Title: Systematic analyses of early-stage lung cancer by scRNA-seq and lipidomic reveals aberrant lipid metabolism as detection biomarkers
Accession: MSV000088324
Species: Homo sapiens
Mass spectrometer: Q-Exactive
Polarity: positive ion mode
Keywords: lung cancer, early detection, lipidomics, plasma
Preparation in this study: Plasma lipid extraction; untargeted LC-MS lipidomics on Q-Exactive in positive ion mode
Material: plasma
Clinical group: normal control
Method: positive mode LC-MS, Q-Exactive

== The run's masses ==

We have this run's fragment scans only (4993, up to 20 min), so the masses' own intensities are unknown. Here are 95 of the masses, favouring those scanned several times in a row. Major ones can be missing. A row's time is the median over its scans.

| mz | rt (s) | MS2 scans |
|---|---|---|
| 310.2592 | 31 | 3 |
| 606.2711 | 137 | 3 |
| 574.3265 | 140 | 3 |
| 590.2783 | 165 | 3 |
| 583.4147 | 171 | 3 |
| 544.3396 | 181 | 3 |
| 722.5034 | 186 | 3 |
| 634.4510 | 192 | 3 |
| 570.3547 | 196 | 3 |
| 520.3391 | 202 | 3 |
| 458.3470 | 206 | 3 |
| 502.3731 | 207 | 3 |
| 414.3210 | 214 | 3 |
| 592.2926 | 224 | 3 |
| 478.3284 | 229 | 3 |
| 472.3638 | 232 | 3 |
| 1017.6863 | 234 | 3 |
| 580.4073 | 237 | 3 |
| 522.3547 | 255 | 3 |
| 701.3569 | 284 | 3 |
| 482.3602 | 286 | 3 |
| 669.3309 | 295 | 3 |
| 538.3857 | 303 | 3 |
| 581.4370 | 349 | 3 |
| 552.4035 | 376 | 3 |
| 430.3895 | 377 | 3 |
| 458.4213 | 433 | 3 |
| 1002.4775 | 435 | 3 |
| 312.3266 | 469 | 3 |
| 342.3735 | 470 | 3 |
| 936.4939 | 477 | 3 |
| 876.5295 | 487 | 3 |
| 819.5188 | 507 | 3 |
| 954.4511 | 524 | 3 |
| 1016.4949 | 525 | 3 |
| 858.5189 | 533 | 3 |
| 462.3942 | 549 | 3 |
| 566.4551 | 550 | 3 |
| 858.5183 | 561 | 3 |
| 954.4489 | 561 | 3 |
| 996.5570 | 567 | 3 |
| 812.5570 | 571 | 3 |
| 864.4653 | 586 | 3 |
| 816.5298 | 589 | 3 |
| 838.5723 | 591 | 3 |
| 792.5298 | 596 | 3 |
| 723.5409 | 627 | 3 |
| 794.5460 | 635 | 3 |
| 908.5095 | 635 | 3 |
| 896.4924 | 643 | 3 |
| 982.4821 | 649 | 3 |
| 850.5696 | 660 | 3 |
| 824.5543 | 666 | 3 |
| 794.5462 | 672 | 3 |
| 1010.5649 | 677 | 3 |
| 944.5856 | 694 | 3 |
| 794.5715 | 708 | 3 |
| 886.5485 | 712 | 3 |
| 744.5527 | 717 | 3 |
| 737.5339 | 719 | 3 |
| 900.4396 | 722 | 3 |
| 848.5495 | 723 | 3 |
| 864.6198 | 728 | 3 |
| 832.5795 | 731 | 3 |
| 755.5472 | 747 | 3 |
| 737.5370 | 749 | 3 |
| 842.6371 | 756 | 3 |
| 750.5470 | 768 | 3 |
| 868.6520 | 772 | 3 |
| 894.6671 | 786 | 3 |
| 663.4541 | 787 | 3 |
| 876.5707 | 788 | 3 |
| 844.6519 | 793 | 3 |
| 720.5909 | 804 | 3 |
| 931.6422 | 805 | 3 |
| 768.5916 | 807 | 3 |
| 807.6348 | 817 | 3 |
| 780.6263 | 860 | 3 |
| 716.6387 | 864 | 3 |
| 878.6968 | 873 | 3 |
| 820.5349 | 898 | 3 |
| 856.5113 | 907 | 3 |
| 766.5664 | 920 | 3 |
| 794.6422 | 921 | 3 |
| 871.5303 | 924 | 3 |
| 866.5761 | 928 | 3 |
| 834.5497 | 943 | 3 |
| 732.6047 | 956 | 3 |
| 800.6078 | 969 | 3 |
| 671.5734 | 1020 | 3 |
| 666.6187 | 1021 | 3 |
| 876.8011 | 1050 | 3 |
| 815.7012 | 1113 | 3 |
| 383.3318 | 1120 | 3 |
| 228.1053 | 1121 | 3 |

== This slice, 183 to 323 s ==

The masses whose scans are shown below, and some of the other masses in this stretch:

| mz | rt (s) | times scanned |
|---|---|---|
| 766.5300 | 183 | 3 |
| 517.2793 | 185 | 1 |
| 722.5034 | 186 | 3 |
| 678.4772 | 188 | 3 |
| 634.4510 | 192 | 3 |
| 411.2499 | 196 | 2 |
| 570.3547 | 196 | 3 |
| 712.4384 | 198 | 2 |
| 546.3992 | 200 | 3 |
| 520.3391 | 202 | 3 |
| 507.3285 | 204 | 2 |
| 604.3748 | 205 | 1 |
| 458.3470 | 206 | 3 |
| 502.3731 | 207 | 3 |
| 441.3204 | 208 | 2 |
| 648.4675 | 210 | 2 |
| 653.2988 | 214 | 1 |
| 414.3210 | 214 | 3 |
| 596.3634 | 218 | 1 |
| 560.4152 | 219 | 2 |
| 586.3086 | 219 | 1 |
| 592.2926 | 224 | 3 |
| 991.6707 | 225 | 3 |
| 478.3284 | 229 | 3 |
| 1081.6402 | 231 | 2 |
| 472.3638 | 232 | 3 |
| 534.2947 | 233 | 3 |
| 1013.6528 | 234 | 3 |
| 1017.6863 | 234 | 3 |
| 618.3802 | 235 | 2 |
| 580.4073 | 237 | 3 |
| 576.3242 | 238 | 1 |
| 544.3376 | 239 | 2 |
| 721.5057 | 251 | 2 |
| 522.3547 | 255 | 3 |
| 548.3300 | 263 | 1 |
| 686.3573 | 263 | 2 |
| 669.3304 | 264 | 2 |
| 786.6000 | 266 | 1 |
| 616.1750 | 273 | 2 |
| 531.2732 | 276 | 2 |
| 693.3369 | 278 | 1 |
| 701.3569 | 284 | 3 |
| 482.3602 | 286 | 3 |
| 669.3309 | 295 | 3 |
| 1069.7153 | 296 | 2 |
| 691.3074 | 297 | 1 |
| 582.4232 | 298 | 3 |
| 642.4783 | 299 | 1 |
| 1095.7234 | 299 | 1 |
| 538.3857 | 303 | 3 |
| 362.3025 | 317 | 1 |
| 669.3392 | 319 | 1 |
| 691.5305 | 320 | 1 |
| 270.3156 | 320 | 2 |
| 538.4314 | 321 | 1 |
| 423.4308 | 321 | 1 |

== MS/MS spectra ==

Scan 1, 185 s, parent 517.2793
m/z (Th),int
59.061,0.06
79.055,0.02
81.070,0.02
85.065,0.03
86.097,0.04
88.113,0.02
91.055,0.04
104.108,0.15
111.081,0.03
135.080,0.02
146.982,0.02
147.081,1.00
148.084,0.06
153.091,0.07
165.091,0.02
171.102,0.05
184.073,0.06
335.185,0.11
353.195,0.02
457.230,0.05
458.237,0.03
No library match. Formula: undetermined. By mass alone: 104.108 C5H14NO+, 59.061 C2H7N2+.

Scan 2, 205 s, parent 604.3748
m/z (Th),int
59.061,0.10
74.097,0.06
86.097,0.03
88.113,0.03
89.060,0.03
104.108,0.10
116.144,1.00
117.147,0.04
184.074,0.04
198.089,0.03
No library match. Formula: undetermined. By mass alone: 116.144 C7H18N+, 104.108 C5H14NO+, 74.097 C4H12N+, 59.061 C2H7N2+.

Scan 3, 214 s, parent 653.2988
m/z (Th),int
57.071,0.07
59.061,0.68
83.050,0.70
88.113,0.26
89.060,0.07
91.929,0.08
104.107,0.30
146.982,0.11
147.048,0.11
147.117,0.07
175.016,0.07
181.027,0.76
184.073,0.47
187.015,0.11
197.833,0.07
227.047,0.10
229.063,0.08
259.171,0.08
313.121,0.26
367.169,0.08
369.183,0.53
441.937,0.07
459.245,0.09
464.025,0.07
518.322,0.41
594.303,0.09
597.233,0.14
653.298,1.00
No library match. Formula: undetermined. By mass alone: 147.117 C11H15+, 104.107 C5H14NO+, 89.060 C4H9O2+, 88.113 C5H14N+, 59.061 C2H7N2+, 57.071 C4H9+.

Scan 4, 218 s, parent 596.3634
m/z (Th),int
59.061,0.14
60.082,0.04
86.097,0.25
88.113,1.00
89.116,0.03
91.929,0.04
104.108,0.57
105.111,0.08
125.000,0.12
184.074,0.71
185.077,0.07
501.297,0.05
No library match. Formula: undetermined. By mass alone: 104.108 C5H14NO+, 88.113 C5H14N+, 86.097 C5H12N+, 59.061 C2H7N2+.

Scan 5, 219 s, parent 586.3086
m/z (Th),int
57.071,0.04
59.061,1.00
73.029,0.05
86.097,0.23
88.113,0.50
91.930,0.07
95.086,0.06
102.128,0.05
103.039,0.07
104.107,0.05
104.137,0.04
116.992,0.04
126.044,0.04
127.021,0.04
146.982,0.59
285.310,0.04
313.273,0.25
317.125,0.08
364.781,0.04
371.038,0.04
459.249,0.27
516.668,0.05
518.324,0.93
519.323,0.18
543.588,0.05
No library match. Formula: undetermined. By mass alone: 104.107 C5H14NO+, 103.039 C4H7O3+, 102.128 C6H16N+, 95.086 C7H11+, 88.113 C5H14N+, 86.097 C5H12N+, 59.061 C2H7N2+.

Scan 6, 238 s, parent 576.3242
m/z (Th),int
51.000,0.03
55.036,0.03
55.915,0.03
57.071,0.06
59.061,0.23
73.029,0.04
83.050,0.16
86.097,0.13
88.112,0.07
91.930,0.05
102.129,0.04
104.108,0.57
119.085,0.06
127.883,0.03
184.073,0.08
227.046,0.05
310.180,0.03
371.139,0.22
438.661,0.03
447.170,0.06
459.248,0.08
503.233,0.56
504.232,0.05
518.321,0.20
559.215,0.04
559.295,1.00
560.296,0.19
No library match. Ranked ion formulas (unconfirmed): C34H43FN3O4+ 0.10. By mass alone: 104.108 C5H14NO+, 88.112 C5H14N+, 86.097 C5H12N+, 59.061 C2H7N2+, 57.071 C4H9+.

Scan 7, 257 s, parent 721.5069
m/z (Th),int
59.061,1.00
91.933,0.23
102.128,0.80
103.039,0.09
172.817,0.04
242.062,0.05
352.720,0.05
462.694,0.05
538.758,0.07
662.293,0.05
Ion formula probably C36H74NaO12+. Another ion of the same compound would help confirm this. Some main peaks are unassigned, so the spectrum may be mixed.

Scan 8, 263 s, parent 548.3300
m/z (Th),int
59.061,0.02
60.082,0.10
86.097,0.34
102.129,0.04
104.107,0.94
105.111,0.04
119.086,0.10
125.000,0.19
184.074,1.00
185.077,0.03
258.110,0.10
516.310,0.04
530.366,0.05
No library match. Formula: undetermined. By mass alone: 119.086 C9H11+, 104.107 C5H14NO+, 86.097 C5H12N+, 60.082 C3H10N+.

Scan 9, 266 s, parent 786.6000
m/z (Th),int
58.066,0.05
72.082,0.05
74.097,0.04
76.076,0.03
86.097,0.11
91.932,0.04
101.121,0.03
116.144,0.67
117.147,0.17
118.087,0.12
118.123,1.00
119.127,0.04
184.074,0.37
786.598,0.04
The ion is C44H85NO8P+. A better scan would help confirm this.
Peak formulas, by exact mass: 58.066: C3H8N+; 72.082: C4H10N+; 74.097: C4H12N+; 86.097: C5H12N+; 116.144: C7H18N+; 118.087: C5H12NO2+; 118.123: C6H16NO+; 786.598: precursor

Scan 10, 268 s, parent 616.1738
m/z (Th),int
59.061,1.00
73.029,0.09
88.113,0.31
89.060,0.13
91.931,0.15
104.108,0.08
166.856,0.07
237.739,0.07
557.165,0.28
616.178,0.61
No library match. Formula: undetermined. By mass alone: 104.108 C5H14NO+, 89.060 C4H9O2+, 88.113 C5H14N+, 73.029 C3H5O2+, 59.061 C2H7N2+.

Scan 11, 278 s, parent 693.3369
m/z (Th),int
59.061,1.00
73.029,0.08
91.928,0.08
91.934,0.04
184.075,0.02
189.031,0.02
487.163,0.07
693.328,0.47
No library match. Formula: undetermined. By mass alone: 73.029 C3H5O2+, 59.061 C2H7N2+.

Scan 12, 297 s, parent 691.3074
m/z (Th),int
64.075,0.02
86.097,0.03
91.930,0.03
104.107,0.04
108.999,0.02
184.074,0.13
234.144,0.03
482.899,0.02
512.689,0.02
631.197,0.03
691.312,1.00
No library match. Formula: undetermined. By mass alone: 104.107 C5H14NO+, 86.097 C5H12N+.

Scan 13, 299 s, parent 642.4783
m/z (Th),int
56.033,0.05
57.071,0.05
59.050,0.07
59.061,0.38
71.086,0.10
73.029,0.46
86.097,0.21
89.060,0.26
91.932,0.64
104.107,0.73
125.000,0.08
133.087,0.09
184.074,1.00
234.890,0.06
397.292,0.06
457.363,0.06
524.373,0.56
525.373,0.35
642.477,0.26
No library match. Formula: undetermined. By mass alone: 104.107 C5H14NO+, 89.060 C4H9O2+, 86.097 C5H12N+, 73.029 C3H5O2+, 71.086 C5H11+, 59.061 C2H7N2+, 59.050 C3H7O+.

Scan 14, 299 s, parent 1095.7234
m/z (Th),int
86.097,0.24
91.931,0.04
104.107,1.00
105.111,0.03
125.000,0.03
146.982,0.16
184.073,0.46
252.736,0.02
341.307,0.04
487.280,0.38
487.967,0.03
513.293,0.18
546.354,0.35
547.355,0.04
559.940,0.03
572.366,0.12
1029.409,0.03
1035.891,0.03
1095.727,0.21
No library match. Formula: undetermined. By mass alone: 104.107 C5H14NO+, 86.097 C5H12N+.

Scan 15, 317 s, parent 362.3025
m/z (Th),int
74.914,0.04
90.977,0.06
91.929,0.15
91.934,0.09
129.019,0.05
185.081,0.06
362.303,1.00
Ion formula probably C21H41NNaO2+. Another ion of the same compound would help confirm this.

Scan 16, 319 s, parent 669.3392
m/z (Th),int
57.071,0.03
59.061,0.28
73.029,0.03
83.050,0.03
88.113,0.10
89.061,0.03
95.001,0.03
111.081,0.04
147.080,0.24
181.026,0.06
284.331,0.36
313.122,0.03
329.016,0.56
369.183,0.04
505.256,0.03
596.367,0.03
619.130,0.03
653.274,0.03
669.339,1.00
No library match. Formula: undetermined. By mass alone: 89.061 C4H9O2+, 88.113 C5H14N+, 59.061 C2H7N2+, 57.071 C4H9+.

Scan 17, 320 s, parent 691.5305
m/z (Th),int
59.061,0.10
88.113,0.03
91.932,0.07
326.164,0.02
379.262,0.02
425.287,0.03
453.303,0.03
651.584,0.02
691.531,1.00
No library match. Formula: undetermined. By mass alone: 88.113 C5H14N+, 59.061 C2H7N2+.

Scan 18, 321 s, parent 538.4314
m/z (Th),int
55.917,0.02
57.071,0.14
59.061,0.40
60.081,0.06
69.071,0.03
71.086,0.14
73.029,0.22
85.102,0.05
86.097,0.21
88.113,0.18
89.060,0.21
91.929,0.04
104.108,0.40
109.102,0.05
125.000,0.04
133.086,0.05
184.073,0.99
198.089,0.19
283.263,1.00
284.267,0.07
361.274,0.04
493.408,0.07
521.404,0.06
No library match. Formula: undetermined. By mass alone: 109.102 C8H13+, 104.108 C5H14NO+, 89.060 C4H9O2+, 88.113 C5H14N+, 86.097 C5H12N+, 73.029 C3H5O2+, 71.086 C5H11+, 60.081 C3H10N+, 59.061 C2H7N2+, 57.071 C4H9+.

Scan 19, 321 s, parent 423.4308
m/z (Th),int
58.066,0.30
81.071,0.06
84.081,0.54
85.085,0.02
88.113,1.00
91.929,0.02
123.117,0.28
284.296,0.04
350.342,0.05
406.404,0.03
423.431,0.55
[M+H]+ of C27H54N2O; probably N-(2,2,6,6-tetramethylpiperidin-4-yl)octadecanamide, CCCCCCCCCCCCCCCCCC(=O)NC1CC(C)(C)NC(C)(C)C1 or a near isomer.
Peak formulas, by exact mass: 58.066: C3H8N+; 81.071: C6H9+; 84.081: C5H10N+; 88.113: C5H14N+; 123.117: C9H15+; 284.296: C18H38NO+; 350.342: C23H44NO+ (loss of C4H11N); 423.431: precursor

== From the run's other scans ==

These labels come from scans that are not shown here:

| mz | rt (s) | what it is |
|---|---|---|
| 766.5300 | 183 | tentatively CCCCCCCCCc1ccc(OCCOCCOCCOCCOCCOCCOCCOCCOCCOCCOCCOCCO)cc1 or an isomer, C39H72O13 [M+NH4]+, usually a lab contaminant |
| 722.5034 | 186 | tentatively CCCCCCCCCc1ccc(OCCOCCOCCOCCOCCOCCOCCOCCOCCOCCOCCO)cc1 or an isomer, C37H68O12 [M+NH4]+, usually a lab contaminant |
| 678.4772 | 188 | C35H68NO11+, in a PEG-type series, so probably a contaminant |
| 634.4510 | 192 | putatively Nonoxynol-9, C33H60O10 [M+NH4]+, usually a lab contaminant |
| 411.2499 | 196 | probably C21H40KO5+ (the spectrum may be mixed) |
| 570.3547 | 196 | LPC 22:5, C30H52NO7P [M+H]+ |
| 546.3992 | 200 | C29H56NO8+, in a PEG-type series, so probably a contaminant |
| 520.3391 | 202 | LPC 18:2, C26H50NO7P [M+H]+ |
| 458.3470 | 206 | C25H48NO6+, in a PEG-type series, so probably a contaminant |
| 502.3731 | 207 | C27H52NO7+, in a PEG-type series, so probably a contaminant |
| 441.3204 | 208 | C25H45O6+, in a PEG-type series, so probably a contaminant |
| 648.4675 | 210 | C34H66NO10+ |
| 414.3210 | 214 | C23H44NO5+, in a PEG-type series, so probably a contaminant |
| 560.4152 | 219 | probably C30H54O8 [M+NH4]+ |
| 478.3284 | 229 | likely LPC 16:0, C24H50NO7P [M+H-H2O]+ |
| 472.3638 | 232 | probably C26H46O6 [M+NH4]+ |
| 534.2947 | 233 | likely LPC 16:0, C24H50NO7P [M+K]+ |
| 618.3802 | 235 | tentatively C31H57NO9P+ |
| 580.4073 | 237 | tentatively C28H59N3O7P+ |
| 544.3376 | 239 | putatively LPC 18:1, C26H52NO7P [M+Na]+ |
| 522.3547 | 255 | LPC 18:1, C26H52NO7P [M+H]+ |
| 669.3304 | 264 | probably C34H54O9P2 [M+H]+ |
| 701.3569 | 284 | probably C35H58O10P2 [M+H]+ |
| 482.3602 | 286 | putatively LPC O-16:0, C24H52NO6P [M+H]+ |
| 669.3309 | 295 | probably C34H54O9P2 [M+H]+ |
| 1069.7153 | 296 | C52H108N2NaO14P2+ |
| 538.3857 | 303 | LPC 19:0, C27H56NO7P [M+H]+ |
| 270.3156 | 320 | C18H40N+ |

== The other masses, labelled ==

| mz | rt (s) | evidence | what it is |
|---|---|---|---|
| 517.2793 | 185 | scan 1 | unassigned |
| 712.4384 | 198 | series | likely an ethoxylated polymer, one of a series 44.026 Da apart in neutral mass |
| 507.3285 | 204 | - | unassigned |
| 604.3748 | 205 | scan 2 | unassigned |
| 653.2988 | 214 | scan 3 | unassigned |
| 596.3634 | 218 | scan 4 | unassigned |
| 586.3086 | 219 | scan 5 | unassigned |
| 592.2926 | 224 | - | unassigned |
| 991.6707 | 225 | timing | probably [2M+H]+ of the molecule that gives 478.3284 (likely LPC 16:0) |
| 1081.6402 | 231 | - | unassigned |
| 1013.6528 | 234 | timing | probably [2M+Na]+ of the molecule that gives 534.2947 (likely LPC 16:0) |
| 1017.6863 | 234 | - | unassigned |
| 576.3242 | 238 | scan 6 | unassigned |
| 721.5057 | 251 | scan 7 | tentatively C36H74NaO12+ (the spectrum may be mixed) |
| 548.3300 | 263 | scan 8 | unassigned |
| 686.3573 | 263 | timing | probably [M+NH4]+ of the molecule that gives 669.3304 (C34H54O9P2) |
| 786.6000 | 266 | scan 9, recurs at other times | probably C44H85NO8P+ (perhaps background, or a peak's tail) |
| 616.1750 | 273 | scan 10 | unassigned |
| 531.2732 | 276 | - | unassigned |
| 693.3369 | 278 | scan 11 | unassigned |
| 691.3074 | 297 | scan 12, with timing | probably [M+Na]+ of the molecule that gives 669.3309 (C34H54O9P2) |
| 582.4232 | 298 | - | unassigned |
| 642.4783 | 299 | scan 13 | unassigned |
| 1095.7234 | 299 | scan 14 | unassigned |
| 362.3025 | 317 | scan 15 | tentatively C21H41NNaO2+ |
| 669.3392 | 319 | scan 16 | unassigned |
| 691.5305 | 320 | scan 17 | unassigned |
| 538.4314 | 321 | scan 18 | unassigned |
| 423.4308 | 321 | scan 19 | likely N-(2,2,6,6-tetramethylpiperidin-4-yl)octadecanamide or an isomer, C27H54N2O [M+H]+, usually a lab contaminant |

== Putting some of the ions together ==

- At 229 s, 2 masses probably come from one molecule, likely LPC 16:0 (C24H50NO7P): 478.3284 [M+H-H2O]+ and 991.6707 [2M+H]+.
- At 233 s, 2 masses probably come from one molecule, likely LPC 16:0 (C24H50NO7P): 534.2947 [M+K]+ and 1013.6528 [2M+Na]+.
- At 264 s, 2 masses probably come from one molecule, C34H54O9P2: 669.3304 [M+H]+ and 686.3573 [M+NH4]+.
- At 295 s, 2 masses probably come from one molecule, C34H54O9P2: 669.3309 [M+H]+ and 691.3074 [M+Na]+.